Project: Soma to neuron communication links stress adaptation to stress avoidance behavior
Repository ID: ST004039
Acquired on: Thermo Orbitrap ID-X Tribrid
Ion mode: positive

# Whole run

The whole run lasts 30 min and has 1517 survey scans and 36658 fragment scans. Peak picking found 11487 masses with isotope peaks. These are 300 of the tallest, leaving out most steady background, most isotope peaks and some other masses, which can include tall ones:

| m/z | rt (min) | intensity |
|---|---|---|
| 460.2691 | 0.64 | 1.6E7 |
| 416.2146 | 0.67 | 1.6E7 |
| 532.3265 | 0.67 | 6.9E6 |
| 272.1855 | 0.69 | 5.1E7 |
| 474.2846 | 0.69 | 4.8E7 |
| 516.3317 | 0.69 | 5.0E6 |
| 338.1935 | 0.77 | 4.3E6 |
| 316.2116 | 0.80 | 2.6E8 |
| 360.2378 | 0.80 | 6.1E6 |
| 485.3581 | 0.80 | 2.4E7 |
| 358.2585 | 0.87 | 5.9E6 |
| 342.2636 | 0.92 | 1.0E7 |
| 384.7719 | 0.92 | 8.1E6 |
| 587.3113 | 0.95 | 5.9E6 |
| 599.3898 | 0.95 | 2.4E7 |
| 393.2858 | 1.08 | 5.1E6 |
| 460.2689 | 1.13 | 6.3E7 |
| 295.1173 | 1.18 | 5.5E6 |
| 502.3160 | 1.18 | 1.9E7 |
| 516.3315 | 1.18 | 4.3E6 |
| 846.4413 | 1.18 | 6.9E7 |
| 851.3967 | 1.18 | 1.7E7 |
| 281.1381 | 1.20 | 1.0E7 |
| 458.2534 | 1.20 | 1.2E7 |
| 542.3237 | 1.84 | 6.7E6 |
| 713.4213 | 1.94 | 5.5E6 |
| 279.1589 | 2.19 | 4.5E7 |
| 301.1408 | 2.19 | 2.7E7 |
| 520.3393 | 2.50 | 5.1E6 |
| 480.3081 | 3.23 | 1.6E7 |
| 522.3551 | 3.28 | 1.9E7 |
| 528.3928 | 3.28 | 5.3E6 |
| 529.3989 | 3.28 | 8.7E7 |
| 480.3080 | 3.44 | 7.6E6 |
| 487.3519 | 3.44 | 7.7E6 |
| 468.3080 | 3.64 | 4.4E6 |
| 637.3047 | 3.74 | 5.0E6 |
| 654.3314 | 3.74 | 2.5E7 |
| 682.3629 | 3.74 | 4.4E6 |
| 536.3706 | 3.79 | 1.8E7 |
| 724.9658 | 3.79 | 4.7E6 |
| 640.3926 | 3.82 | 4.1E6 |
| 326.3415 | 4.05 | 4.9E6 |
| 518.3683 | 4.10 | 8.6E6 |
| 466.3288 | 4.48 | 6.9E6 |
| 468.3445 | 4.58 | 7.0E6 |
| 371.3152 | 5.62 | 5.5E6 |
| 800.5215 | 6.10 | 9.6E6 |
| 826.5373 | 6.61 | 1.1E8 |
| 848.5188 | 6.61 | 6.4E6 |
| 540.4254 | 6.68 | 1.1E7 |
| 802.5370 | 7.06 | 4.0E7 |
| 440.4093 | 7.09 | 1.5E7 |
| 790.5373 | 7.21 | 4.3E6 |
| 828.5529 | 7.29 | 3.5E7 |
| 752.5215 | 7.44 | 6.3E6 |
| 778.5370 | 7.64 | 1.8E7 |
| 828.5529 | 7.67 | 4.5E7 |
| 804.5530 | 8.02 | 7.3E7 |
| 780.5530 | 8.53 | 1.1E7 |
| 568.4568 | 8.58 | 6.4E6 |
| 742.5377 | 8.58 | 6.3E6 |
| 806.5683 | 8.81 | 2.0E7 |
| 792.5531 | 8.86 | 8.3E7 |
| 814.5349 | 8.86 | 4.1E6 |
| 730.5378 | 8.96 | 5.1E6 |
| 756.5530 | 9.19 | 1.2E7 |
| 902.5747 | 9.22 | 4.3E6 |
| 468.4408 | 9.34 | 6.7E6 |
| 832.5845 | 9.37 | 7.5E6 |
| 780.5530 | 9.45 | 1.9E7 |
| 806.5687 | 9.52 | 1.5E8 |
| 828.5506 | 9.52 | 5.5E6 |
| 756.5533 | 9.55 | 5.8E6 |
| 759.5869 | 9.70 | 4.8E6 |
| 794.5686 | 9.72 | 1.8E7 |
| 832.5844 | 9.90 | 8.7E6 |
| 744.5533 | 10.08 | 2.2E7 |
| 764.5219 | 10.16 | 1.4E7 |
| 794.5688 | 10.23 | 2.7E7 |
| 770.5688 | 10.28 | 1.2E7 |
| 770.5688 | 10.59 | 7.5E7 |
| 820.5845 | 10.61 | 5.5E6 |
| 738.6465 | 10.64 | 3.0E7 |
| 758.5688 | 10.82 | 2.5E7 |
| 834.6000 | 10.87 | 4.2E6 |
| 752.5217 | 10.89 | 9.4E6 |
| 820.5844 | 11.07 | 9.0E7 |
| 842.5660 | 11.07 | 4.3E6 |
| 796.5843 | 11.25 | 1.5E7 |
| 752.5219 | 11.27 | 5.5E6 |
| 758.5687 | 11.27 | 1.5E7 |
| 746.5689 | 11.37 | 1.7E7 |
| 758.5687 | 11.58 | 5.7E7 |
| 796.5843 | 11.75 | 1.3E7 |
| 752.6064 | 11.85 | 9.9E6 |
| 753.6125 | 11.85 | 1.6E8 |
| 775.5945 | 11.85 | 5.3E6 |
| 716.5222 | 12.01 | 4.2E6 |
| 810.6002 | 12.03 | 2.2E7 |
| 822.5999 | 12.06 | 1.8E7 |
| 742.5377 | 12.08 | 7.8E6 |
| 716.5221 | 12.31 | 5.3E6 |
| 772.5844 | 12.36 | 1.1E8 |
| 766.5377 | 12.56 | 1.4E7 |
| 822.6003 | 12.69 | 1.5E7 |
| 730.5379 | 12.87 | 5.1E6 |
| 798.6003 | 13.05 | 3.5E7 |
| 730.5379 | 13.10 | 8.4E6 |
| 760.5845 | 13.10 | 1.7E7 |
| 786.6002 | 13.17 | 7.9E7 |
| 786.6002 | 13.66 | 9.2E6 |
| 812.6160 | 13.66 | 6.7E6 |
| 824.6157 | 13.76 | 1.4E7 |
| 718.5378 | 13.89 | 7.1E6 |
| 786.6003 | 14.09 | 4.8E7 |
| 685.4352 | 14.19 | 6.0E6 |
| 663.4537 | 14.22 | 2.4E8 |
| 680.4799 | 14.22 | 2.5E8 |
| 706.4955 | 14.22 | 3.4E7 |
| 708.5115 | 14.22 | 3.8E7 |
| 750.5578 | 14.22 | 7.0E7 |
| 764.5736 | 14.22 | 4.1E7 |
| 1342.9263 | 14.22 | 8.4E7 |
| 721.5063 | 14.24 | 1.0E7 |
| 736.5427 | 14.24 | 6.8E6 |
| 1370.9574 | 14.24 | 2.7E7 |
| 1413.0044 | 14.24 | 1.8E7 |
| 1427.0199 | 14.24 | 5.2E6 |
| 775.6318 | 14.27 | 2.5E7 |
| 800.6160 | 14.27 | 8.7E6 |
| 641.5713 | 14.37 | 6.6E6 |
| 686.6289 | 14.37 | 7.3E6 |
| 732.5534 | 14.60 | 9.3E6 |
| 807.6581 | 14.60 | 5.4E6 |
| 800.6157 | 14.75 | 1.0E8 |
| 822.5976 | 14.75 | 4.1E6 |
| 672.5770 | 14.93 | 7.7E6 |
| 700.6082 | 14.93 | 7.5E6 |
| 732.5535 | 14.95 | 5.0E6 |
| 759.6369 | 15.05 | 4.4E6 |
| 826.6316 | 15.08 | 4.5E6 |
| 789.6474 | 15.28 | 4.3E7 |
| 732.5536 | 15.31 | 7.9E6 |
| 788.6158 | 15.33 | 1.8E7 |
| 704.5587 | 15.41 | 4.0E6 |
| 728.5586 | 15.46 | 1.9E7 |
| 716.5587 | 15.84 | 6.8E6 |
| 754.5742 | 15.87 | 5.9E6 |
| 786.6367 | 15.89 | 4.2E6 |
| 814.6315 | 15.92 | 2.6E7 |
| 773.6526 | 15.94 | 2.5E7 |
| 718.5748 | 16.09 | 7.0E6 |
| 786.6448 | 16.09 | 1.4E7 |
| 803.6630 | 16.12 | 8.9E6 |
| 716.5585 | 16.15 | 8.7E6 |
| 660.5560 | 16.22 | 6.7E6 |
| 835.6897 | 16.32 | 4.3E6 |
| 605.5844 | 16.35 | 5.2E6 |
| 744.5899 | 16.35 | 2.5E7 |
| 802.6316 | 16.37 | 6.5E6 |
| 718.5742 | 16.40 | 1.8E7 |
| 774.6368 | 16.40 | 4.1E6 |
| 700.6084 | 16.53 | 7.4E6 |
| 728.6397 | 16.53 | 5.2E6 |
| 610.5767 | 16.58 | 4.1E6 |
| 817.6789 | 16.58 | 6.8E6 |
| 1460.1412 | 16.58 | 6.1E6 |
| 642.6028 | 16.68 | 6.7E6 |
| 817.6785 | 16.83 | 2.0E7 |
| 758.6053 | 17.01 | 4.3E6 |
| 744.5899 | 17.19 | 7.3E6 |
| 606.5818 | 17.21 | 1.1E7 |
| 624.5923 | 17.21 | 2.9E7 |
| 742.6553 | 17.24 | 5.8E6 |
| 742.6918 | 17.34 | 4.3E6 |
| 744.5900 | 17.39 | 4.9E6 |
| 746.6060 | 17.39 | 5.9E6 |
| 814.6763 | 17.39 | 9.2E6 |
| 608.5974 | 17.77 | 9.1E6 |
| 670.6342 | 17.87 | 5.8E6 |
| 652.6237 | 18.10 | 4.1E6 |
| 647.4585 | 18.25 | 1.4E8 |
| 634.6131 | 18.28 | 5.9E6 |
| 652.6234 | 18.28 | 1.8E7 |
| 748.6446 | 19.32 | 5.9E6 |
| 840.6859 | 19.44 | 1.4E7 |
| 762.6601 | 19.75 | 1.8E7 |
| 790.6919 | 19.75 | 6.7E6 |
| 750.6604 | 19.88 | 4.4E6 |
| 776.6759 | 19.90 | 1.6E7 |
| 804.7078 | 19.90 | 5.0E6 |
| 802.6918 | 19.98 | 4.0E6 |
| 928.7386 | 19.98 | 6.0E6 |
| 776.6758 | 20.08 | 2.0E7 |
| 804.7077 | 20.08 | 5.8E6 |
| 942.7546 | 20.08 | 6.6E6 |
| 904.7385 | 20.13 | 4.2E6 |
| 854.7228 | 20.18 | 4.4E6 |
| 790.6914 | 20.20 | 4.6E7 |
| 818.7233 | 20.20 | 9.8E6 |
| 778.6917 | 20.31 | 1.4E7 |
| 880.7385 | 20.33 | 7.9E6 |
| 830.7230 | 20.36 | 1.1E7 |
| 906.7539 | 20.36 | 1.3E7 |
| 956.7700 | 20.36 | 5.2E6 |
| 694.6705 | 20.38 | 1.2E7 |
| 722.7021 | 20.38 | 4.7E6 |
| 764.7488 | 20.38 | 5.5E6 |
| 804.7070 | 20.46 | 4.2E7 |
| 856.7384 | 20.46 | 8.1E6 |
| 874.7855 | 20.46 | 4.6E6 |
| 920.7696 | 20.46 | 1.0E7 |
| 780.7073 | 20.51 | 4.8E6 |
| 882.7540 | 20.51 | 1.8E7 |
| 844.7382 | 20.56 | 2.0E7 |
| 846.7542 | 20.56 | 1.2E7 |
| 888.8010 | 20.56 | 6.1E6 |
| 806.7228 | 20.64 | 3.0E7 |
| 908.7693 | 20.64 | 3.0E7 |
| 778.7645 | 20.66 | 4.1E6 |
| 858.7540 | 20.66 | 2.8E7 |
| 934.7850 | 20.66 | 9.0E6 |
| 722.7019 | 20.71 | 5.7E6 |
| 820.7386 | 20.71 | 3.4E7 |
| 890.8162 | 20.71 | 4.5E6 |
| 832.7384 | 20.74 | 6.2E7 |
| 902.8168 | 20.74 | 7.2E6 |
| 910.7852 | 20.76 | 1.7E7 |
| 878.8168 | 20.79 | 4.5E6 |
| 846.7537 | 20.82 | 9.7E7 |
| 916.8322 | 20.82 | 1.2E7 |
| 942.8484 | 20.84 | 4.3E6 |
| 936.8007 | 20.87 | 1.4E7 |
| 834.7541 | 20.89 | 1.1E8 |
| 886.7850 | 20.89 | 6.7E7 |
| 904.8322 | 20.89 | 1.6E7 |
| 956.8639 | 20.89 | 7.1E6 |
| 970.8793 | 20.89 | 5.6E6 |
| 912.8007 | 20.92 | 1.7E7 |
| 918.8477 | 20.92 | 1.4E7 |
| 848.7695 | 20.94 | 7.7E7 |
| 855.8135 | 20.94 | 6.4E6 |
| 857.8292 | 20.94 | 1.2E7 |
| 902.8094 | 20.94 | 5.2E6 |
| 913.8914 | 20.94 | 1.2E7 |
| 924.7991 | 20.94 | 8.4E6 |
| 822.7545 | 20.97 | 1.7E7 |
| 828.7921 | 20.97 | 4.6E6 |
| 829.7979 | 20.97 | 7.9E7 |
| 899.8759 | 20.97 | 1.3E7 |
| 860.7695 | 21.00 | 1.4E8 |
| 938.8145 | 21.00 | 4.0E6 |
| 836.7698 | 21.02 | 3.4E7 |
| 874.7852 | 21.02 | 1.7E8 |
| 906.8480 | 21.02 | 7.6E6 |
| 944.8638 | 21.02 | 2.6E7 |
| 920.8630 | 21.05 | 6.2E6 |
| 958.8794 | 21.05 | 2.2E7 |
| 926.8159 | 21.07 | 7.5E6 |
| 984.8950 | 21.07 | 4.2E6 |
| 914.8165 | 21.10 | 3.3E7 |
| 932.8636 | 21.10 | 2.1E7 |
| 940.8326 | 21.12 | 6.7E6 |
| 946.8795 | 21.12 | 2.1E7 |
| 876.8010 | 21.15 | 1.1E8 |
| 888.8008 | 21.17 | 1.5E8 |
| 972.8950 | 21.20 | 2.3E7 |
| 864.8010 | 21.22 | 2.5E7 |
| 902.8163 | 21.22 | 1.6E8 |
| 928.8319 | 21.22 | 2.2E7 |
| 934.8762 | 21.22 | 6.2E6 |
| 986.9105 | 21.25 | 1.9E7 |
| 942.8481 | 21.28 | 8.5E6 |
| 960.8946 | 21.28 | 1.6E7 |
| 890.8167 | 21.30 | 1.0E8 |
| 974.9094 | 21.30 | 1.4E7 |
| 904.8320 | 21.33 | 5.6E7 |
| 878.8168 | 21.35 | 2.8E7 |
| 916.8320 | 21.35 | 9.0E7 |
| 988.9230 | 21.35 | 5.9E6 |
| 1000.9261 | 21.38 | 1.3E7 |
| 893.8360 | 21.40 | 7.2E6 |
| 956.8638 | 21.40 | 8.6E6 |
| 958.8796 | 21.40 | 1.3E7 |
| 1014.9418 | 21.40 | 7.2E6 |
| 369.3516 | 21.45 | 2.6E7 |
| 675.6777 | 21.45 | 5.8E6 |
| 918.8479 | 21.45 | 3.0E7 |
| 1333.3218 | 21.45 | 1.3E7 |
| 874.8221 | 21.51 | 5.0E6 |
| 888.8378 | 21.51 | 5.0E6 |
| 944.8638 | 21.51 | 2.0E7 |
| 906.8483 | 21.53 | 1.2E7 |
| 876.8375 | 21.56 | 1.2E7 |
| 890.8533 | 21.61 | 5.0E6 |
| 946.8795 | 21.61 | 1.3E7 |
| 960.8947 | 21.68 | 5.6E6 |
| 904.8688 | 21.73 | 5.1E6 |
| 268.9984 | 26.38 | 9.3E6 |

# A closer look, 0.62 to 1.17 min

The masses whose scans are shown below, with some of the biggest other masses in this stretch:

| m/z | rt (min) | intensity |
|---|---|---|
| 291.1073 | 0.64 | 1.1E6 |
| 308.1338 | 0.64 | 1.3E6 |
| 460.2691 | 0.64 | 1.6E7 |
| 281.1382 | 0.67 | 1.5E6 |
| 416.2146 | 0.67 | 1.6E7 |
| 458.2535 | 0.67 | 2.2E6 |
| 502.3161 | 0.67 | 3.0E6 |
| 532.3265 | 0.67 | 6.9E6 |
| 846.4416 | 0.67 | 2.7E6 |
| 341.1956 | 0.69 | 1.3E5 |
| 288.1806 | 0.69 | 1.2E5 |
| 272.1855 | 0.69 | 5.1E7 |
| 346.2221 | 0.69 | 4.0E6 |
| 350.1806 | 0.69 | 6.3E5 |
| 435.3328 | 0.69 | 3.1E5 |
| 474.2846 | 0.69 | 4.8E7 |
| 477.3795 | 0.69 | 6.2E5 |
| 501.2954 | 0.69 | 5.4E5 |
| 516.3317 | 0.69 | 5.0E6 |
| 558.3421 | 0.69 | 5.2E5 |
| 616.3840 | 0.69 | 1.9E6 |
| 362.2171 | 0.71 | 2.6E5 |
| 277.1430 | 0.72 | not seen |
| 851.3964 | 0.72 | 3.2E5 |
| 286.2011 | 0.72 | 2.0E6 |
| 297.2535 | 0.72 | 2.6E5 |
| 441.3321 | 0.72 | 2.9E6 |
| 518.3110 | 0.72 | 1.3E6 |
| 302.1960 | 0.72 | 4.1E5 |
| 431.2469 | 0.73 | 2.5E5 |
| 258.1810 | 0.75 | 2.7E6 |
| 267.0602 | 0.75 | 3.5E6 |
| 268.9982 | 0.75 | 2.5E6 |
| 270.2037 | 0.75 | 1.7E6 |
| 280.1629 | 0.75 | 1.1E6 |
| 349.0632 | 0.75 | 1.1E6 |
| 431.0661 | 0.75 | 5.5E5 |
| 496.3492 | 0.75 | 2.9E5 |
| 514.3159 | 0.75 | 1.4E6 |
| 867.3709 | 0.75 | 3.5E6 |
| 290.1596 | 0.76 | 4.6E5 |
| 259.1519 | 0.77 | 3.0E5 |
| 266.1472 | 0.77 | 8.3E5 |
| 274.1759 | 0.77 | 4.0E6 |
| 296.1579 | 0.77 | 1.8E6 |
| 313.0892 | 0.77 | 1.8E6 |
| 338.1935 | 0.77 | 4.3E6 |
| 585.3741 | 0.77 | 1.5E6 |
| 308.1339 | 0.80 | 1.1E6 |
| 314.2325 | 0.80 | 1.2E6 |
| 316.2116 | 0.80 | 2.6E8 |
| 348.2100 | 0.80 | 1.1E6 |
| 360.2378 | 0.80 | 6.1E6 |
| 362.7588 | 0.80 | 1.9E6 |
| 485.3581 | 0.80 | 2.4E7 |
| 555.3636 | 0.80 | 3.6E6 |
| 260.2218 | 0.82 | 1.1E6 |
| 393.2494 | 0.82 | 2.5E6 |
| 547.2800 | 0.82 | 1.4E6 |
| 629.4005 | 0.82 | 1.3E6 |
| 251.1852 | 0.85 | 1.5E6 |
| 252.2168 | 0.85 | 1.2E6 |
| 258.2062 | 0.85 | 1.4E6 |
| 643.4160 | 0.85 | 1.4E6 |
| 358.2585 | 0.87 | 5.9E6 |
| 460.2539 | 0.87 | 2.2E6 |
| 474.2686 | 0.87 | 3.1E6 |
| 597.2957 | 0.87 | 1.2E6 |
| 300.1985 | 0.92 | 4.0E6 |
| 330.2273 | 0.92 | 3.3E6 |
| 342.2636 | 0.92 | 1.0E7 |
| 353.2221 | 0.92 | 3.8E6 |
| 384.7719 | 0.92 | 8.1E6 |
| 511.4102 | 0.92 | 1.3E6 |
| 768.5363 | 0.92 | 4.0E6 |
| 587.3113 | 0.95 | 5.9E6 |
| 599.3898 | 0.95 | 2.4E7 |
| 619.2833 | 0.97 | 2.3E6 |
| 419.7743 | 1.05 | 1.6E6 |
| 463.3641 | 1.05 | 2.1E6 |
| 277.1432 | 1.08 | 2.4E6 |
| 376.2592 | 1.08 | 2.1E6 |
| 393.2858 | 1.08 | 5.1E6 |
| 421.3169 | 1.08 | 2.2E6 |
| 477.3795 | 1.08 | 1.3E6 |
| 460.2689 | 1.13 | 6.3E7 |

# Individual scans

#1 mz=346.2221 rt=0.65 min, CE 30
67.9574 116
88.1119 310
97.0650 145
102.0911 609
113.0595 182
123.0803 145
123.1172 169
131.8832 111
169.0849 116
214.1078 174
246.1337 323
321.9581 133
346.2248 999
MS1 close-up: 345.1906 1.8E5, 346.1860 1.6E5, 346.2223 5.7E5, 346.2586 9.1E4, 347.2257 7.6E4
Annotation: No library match. Formula candidates: C17H32NO6+ 0.72. Assuming C17H32NO6+: assigned product ions: 246.1337 C11H20NO5+, 214.1078 C10H16NO4+, 169.0849 C9H13O3+, 123.1172 C9H15+, 123.0803 C8H11O+, 113.0595 C6H9O2+, 102.0911 C5H12NO+, 97.0650 C6H9O+, 88.1119 C5H14N+.

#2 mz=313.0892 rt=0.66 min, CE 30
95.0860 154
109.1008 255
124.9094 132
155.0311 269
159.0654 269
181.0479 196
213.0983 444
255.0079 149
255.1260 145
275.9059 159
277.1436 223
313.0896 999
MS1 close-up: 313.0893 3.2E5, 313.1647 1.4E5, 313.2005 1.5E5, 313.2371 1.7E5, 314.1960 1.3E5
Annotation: Ion formula C12H18NaO8+; adduct and structure open. This ion alone may not settle the call. The spectrum may be mixed.

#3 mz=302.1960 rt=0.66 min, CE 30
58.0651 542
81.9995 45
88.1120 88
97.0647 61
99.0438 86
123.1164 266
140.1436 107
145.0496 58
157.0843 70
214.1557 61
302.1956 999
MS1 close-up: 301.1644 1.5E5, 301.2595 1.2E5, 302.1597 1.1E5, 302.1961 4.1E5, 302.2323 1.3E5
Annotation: C15H28NO5+; most likely C15H27NO5 as [M+H]+. No structure assigned. (p = 0.91).
Peak formulas, by exact mass: 58.0651 C3H8N+; 88.1120 C5H14N+; 97.0647 C6H9O+; 99.0438 C5H7O2+; 123.1164 C9H15+ (C6H13NO5 lost); 140.1436 C9H18N+ (C6H10O5 lost); 145.0496 C6H9O4+ (C9H19NO lost); 302.1956 C15H28NO5+ (precursor)
Structure candidates for C15H27NO5 [M+H]+, most likely first: 10% CC1(C)CC(OC(=O)CCC(=O)OCCO)CC(C)(C)N1; 5% 2-(2,2,6,6-tetramethylpiperidin-4-yl)oxyhexanedioic acid, CC1(C)CC(OC(CCCC(=O)O)C(=O)O)CC(C)(C)N1; 85% something else

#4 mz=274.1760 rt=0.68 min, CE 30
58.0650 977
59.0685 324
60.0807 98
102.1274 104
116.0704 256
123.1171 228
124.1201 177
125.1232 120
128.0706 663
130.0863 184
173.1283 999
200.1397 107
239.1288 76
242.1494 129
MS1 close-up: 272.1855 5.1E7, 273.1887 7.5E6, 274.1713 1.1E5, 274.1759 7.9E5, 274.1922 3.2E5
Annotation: Best ion formula, uncertain: C12H24N3O4+. This scan alone may not settle the call. (p = 0.79) The spectrum may be mixed.
Peak formulas, by exact mass: 58.0650 C3H8N+; 60.0807 C3H10N+; 102.1274 C6H16N+ (C6H8N2O4 lost); 116.0704 C5H10NO2+ (C7H14N2O2 lost); 123.1171 C9H15+ (C3H9N3O4 lost); 128.0706 C6H10NO2+ (C6H14N2O2 lost); 130.0863 C6H12NO2+ (C6H12N2O2 lost); 173.1283 C8H17N2O2+ (C4H7NO2 lost); 200.1397 C9H18N3O2+ (C3H6O2 lost); 242.1494 C11H20N3O3+ (CH4O lost)

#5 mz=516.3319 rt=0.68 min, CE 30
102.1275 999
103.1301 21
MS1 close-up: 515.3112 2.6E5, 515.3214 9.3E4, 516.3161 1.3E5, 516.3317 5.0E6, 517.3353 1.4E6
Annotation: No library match. Formula candidates: C30H46NO6+ 0.75. Small ions: 102.1275 C6H16N+.

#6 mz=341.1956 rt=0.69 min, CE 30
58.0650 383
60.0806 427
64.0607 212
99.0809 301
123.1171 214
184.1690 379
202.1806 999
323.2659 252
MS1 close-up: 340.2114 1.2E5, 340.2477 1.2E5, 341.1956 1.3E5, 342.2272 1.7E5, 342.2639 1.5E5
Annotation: Best ion formula, uncertain: C18H29O6+. This scan alone may not settle the call. Some main peaks are unassigned, so the spectrum may be mixed.

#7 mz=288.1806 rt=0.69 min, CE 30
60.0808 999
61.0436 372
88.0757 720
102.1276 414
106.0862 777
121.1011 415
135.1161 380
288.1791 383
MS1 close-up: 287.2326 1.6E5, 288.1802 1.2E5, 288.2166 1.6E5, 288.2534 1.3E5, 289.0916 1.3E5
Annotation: Best ion formula, uncertain: C14H26NO5+. This scan alone may not settle the call. (p = 0.84) The spectrum may be mixed.
Peak formulas, by exact mass: 60.0808 C3H10N+; 88.0757 C4H10NO+; 102.1276 C6H16N+ (C8H10O5 lost); 106.0862 C4H12NO2+ (C10H14O3 lost); 121.1011 C9H13+ (C5H13NO5 lost); 135.1161 C10H15+ (C4H11NO5 lost); 288.1791 C14H26NO5+ (precursor)

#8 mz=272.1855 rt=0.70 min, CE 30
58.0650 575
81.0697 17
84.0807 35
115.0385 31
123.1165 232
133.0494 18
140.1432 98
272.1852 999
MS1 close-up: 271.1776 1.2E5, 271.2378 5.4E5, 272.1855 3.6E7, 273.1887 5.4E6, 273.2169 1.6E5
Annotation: Ion formula C14H26NO4+; adduct and structure open. (p = 1.00). Class: Fatty Acyls.
Peak formulas, by exact mass: 58.0650 C3H8N+; 84.0807 C5H10N+ (C9H16O4 lost); 115.0385 C5H7O3+ (C9H19NO lost); 123.1165 C9H15+ (C5H11NO4 lost); 140.1432 C9H18N+ (C5H8O4 lost); 272.1852 C14H26NO4+ (precursor)

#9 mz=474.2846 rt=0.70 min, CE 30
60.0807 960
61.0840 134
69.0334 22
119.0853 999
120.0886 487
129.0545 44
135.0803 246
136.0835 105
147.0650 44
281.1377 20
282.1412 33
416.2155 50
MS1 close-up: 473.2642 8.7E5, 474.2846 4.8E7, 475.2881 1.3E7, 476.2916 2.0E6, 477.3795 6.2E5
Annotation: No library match. Formula: undetermined. Small ions: 135.0803 C9H11O+, 119.0853 C9H11+, 60.0807 C3H10N+.

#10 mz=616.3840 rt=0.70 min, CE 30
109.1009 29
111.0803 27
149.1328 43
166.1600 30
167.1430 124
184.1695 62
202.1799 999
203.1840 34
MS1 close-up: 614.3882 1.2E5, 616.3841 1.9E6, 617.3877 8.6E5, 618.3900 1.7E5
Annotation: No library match. Formula candidates: C35H54NO8+ 0.67. Assuming C35H54NO8+: assigned product ions: 202.1799 C11H24NO2+, 184.1695 C11H22NO+, 167.1430 C11H19O+, 149.1328 C11H17+.

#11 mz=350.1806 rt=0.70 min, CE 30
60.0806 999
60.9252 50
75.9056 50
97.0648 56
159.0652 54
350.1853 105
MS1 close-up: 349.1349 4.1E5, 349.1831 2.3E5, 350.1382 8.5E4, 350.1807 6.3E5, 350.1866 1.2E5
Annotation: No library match. Formula candidates: C15H28NO8+ 0.78. Assuming C15H28NO8+: fragments: 159.0652 C7H11O4+, 97.0648 C6H9O+.

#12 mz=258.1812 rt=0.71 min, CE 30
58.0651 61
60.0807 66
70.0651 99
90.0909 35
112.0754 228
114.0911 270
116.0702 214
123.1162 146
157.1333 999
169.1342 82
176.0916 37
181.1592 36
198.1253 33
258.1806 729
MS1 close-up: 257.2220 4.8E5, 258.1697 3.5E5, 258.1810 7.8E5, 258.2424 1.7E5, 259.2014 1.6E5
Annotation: Best ion formula, uncertain: C12H24N3O3+. (p = 0.77).
Peak formulas, by exact mass: 58.0651 C3H8N+; 60.0807 C3H10N+ (C9H14N2O3 lost); 70.0651 C4H8N+ (C8H16N2O3 lost); 112.0754 C6H10NO+ (C6H14N2O2 lost); 114.0911 C6H12NO+ (C6H12N2O2 lost); 116.0702 C5H10NO2+ (C7H14N2O lost); 123.1162 C9H15+ (C3H9N3O3 lost); 157.1333 C8H17N2O+ (C4H7NO2 lost); 169.1342 C9H17N2O+ (C3H7NO2 lost); 258.1806 C12H24N3O3+ (precursor)

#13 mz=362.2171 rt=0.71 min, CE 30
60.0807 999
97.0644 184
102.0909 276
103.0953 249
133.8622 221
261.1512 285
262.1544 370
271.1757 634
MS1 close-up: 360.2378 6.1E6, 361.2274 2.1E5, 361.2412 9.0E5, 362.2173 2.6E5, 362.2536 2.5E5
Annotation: Ion formula C17H32NO7+; adduct and structure open. This scan alone may not settle the call. The spectrum may be mixed.

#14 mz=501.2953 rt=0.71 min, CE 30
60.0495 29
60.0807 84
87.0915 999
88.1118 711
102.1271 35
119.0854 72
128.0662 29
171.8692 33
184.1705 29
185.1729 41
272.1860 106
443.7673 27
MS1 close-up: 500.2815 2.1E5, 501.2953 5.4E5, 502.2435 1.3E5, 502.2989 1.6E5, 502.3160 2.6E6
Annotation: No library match. Formula candidates: C28H41N2O6+ 0.47. Small ions: 119.0854 C9H11+, 88.1118 C5H14N+, 87.0915 C4H11N2+, 60.0807 C3H10N+.

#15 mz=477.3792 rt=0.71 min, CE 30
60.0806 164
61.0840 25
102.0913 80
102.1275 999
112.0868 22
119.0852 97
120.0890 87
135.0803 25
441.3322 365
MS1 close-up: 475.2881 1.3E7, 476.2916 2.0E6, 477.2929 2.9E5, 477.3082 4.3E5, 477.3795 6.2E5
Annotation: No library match. Formula: undetermined. Small ions: 119.0852 C9H11+, 102.1275 C6H16N+, 102.0913 C5H12NO+, 60.0806 C3H10N+. The spectrum may be mixed.

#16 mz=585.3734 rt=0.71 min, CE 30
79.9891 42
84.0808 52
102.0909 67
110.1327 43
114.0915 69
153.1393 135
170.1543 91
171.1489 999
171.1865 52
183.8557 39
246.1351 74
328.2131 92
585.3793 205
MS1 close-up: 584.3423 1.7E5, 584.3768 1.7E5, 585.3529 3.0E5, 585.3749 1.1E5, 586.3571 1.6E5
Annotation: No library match. Formula: undetermined. Small ions: 171.1489 C9H19N2O+, 114.0915 C6H12NO+, 102.0909 C5H12NO+, 84.0808 C5H10N+. The spectrum may be mixed.

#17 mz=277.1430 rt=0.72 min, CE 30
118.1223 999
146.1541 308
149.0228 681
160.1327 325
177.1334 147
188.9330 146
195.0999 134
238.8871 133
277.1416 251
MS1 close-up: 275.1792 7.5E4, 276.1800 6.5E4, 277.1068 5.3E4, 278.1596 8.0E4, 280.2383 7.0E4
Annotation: Ion formula C16H21O4+; adduct and structure open. This scan alone may not settle the call. Some main peaks are unassigned, so the spectrum may be mixed.

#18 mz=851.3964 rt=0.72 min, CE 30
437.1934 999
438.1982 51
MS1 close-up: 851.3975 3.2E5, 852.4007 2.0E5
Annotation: Best ion formula, uncertain: C48H60NaO12+. (p = 0.62).
Peak formulas, by exact mass: 437.1934 C24H30NaO6+

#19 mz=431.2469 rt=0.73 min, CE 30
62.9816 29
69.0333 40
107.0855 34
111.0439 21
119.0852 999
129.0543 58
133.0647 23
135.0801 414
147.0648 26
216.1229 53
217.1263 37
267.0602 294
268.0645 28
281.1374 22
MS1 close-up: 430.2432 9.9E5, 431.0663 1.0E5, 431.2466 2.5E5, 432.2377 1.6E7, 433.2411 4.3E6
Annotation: Ion formula C21H36NO8+; adduct and structure open. What was isolated is the M+1 isotope of that ion. (p = 0.96)

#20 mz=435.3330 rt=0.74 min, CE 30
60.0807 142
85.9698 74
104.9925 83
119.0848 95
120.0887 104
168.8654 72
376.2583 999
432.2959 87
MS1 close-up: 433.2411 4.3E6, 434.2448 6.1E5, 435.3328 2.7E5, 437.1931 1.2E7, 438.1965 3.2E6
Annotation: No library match. Formula candidates: C24H43N4O3+ 0.33. Precursor loses C3H9N to 376.2583. Small ions: 60.0807 C3H10N+.

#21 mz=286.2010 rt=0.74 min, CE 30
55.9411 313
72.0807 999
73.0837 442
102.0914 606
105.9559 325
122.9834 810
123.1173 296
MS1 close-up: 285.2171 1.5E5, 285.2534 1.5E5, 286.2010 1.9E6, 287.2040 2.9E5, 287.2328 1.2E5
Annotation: Ion formula C15H28NO4+; adduct and structure open. (p = 0.98). Class: Fatty Acyls. This scan alone may not settle the call.
Peak formulas, by exact mass: 72.0807 C4H10N+; 102.0914 C5H12NO+ (C10H16O3 lost); 123.1173 C9H15+ (C6H13NO4 lost)

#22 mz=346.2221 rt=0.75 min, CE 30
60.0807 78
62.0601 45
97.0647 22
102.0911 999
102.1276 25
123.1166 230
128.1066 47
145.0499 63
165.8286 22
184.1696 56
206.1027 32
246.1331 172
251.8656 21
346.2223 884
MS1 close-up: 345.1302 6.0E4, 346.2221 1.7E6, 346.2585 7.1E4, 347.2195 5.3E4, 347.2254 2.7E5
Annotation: C17H32NO6+; most likely C17H31NO6 as [M+H]+. No structure assigned. (p = 0.96).
Peak formulas, by exact mass: 60.0807 C3H10N+; 62.0601 C2H8NO+; 102.0911 C5H12NO+; 123.1166 C9H15+; 128.1066 C7H14NO+; 145.0499 C6H9O4+; 184.1696 C11H22NO+ (C6H10O5 lost); 246.1331 C11H20NO5+ (C6H12O lost); 346.2223 C17H32NO6+ (precursor)
Structure candidates for C17H31NO6 [M+H]+, most likely first: 16% CC1(C)CC(OC(=O)CCC(=O)OCCO)CC(C)(C)N1CCO (in silico); 5% CC1(C)CC(OCCOC(=O)CCC(=O)O)CC(C)(C)N1CCO (in silico); 79% something else

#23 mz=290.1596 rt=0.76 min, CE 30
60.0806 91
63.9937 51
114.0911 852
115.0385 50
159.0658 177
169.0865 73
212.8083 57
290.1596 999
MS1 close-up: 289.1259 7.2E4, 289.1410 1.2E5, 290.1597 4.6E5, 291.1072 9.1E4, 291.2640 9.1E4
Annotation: Best ion formula, uncertain: C13H24NO6+. (p = 0.69).
Peak formulas, by exact mass: 60.0806 C3H10N+; 114.0911 C6H12NO+ (C7H12O5 lost); 115.0385 C5H7O3+ (C8H17NO3 lost); 159.0658 C7H11O4+ (C6H13NO2 lost); 169.0865 C9H13O3+ (C4H11NO3 lost); 290.1596 C13H24NO6+ (precursor)

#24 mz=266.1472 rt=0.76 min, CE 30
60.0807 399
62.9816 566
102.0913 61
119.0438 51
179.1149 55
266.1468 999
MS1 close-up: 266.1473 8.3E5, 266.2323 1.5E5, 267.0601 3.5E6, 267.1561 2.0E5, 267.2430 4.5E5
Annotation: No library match. Formula: undetermined. Small ions: 102.0913 C5H12NO+, 60.0807 C3H10N+.

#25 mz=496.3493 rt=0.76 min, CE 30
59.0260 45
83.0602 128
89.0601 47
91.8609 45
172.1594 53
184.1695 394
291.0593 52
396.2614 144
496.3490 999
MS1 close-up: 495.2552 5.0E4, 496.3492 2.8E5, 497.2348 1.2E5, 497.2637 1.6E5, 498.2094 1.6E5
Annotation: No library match. Formula candidates: C25H46N5O5+ 0.13. Small ions: 83.0602 C4H7N2+.

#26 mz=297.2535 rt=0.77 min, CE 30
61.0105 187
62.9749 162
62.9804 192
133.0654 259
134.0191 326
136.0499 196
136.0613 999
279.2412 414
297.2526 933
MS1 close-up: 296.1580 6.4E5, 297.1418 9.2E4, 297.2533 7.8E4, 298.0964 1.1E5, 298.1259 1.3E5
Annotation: Best ion formula, uncertain: C17H33N2O2+. This ion alone may not settle the call. The spectrum may be mixed.

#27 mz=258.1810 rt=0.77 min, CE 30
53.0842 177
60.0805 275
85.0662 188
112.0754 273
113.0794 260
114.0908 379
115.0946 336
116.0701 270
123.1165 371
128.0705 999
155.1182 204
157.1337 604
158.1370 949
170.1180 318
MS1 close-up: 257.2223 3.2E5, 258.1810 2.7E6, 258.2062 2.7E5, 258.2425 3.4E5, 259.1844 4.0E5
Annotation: Best ion formula, uncertain: C12H24N3O3+. This scan alone may not settle the call. (p = 0.75).
Peak formulas, by exact mass: 60.0805 C3H10N+ (C9H14N2O3 lost); 112.0754 C6H10NO+ (C6H14N2O2 lost); 114.0908 C6H12NO+ (C6H12N2O2 lost); 116.0701 C5H10NO2+ (C7H14N2O lost); 123.1165 C9H15+ (C3H9N3O3 lost); 128.0705 C6H10NO2+ (C6H14N2O lost); 155.1182 C8H15N2O+ (C4H9NO2 lost); 157.1337 C8H17N2O+ (C4H7NO2 lost); 170.1180 C9H16NO2+ (C3H8N2O lost)

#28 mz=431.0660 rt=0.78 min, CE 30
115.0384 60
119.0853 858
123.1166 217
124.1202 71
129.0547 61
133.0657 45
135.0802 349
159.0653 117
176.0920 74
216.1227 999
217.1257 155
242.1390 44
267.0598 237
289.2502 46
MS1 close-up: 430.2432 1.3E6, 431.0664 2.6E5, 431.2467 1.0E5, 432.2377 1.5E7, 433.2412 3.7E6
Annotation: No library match. Formula: undetermined. Small ions: 159.0653 C7H11O4+, 135.0802 C9H11O+, 129.0547 C6H9O3+, 123.1166 C9H15+, 119.0853 C9H11+, 115.0384 C5H7O3+.

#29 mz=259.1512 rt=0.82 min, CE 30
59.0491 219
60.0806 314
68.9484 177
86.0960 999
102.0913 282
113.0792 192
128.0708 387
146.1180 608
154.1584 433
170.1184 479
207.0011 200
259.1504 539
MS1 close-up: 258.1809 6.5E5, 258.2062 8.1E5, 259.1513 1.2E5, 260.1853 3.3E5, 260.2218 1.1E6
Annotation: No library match. Formula: undetermined. Small ions: 154.1584 C10H20N+, 102.0913 C5H12NO+, 86.0960 C5H12N+, 60.0806 C3H10N+, 59.0491 C3H7O+. Possible markers: 86.0960 (leucine or isoleucine immonium). The spectrum may be mixed.

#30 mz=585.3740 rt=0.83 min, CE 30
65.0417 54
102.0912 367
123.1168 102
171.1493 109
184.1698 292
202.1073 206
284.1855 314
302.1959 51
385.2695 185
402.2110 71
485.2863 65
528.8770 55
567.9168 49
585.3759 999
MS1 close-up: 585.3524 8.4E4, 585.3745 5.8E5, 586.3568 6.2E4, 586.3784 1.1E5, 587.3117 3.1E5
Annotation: Best ion formula, uncertain: C30H53N2O9+. (p = 0.69).
Peak formulas, by exact mass: 102.0912 C5H12NO+; 123.1168 C9H15+; 171.1493 C9H19N2O+; 184.1698 C11H22NO+; 202.1073 C9H16NO4+; 284.1855 C15H26NO4+; 302.1959 C15H28NO5+; 385.2695 C20H37N2O5+; 402.2110 C19H32NO8+ (C11H21NO lost); 485.2863 C24H41N2O8+ (C6H12O lost); 585.3759 C30H53N2O9+ (precursor)
Structure candidates for C30H52N2O9 [M+H]+, most likely first: 10% CC1(C)CC(OC(=O)CCC(=O)OC2CC(C)(C)N(CCOC(=O)CCC(=O)O)C(C)(C)C2)CC(C)(C)N1CCO (in silico); 90% something else

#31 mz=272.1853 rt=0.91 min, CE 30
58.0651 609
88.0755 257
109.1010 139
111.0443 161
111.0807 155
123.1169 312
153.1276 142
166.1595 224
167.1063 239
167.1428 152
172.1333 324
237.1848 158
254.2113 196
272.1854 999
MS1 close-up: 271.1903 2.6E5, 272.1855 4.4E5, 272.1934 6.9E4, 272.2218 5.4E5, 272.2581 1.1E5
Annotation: Ion formula C14H26NO4+; adduct and structure open. (p = 0.95).
Peak formulas, by exact mass: 58.0651 C3H8N+; 88.0755 C4H10NO+ (C10H16O3 lost); 109.1010 C8H13+ (C6H13NO4 lost); 111.0443 C6H7O2+ (C8H19NO2 lost); 111.0807 C7H11O+ (C7H15NO3 lost); 123.1169 C9H15+ (C5H11NO4 lost); 153.1276 C10H17O+ (C4H9NO3 lost); 166.1595 C11H20N+ (C3H6O4 lost); 167.1063 C10H15O2+ (C4H11NO2 lost); 167.1428 C11H19O+ (C3H7NO3 lost); 172.1333 C9H18NO2+ (C5H8O2 lost); 272.1854 C14H26NO4+ (precursor)

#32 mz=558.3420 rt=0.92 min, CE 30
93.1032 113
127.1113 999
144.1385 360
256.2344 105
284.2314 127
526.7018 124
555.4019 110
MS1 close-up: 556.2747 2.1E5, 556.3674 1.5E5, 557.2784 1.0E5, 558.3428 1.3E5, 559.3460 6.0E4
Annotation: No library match. Formula candidates: C32H48NO7+ 0.30. Small ions: 144.1385 C8H18NO+, 127.1113 C8H15O+.

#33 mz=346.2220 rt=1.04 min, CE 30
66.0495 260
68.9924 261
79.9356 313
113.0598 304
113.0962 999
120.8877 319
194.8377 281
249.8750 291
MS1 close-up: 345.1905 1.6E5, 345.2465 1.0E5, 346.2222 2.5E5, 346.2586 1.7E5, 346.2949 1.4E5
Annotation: Ion formula C17H32NO6+; adduct and structure open. This scan alone may not settle the call. Some main peaks are unassigned, so the spectrum may be mixed. The spectrum may be mixed.

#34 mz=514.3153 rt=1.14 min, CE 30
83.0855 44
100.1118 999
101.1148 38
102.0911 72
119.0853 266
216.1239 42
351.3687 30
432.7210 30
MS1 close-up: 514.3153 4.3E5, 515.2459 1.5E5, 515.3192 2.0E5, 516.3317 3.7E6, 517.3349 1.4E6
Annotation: Best ion formula, uncertain: C30H44NO6+. (p = 0.81).
Peak formulas, by exact mass: 83.0855 C6H11+; 100.1118 C6H14N+; 102.0911 C5H12NO+; 119.0853 C9H11+

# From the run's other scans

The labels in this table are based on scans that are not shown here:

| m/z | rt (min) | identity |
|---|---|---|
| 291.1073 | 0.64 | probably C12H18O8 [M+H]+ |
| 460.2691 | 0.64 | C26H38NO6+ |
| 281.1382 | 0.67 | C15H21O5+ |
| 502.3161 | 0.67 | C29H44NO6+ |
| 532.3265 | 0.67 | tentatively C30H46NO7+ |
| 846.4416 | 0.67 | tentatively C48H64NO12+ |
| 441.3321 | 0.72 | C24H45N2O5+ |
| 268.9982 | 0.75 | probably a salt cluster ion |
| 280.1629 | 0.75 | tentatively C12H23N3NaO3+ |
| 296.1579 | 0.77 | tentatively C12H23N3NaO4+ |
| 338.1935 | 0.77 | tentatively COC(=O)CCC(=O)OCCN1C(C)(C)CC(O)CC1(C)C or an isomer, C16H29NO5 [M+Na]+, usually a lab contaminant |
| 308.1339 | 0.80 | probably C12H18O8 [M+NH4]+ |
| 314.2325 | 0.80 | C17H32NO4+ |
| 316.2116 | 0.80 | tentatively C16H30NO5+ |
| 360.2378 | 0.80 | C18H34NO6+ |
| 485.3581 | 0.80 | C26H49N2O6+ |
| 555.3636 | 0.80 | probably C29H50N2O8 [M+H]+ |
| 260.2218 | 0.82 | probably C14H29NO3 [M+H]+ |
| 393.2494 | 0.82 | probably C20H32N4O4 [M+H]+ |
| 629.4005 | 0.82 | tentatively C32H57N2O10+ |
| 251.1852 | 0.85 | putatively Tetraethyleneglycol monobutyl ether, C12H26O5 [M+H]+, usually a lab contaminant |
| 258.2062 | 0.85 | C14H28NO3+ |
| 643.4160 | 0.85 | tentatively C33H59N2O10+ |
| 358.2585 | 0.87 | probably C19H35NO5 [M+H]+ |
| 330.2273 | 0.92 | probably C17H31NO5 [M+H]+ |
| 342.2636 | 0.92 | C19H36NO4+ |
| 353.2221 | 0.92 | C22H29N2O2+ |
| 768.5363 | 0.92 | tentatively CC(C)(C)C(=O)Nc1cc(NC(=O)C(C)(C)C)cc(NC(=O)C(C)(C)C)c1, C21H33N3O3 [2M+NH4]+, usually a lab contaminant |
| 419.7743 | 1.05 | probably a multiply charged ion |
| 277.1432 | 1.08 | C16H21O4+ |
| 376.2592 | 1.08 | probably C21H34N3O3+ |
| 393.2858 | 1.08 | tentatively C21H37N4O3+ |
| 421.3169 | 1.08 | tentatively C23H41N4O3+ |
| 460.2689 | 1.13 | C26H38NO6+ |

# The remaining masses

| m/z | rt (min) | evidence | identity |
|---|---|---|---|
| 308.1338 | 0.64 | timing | probably [M+NH4]+ of the molecule that gives 291.1073 (C12H18O8) |
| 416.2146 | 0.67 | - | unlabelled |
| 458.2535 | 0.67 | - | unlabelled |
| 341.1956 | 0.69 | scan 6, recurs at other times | tentatively C18H29O6+ (the spectrum may be mixed) (perhaps background, or a peak's tail) |
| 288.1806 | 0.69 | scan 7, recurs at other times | tentatively C14H26NO5+ (the spectrum may be mixed) (perhaps background, or a peak's tail) |
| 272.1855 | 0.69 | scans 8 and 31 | C14H26NO4+ |
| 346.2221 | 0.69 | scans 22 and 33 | probably C17H31NO6 [M+H]+ |
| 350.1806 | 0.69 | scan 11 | unlabelled |
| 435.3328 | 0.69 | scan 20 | unlabelled |
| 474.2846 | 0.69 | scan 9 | unlabelled |
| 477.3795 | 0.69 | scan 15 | unlabelled |
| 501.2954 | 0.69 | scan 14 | unlabelled |
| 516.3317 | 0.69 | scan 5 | unlabelled |
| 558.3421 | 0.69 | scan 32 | unlabelled |
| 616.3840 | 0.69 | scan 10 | unlabelled |
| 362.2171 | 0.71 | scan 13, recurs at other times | probably C17H32NO7+ (the spectrum may be mixed) (perhaps background, or a peak's tail) |
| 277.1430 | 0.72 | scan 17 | probably C16H21O4+ (the spectrum may be mixed) (not in the survey scan, so doubtful) |
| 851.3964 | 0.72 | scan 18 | tentatively C48H60NaO12+ |
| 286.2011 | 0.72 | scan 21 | probably C15H28NO4+ |
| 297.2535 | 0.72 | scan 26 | tentatively C17H33N2O2+ (the spectrum may be mixed) |
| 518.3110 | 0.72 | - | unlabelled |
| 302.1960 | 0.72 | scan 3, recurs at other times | probably C15H27NO5 [M+H]+ (perhaps background, or a peak's tail) |
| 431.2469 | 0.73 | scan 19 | perhaps an isotope peak of C21H36NO8+ |
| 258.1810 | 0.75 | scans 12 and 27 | tentatively C12H24N3O3+ |
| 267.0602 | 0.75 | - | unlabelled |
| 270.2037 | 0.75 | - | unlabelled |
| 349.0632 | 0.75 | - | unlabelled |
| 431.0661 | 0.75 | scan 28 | unlabelled |
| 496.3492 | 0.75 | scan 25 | unlabelled |
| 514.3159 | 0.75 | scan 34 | tentatively C30H44NO6+ |
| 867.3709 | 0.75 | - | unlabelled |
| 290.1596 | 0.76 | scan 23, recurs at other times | tentatively C13H24NO6+ (perhaps background, or a peak's tail) |
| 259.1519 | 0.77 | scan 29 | unlabelled |
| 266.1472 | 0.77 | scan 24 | unlabelled |
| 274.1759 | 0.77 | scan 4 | tentatively C12H24N3O4+ (the spectrum may be mixed) |
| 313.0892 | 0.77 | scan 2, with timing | probably [M+Na]+ of the molecule that gives 308.1339 (C12H18O8) |
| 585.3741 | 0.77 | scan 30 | tentatively C30H53N2O9+ |
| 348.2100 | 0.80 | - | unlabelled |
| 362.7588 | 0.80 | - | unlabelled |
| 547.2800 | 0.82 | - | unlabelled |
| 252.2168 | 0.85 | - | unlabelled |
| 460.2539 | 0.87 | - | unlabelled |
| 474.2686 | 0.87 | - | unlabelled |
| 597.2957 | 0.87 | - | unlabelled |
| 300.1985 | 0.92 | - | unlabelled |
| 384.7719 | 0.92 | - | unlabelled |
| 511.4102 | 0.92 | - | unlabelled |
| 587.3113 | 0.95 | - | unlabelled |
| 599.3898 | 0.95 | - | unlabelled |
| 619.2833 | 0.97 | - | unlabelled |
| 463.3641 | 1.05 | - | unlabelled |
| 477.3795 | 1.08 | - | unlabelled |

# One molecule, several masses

- At 0.64 min, 2 masses probably come from one molecule, C12H18O8: 291.1073 [M+H]+ and 308.1338 [M+NH4]+.
- At 0.80 min, 2 masses probably come from one molecule, C12H18O8: 308.1339 [M+NH4]+ and 313.0892 [M+Na]+.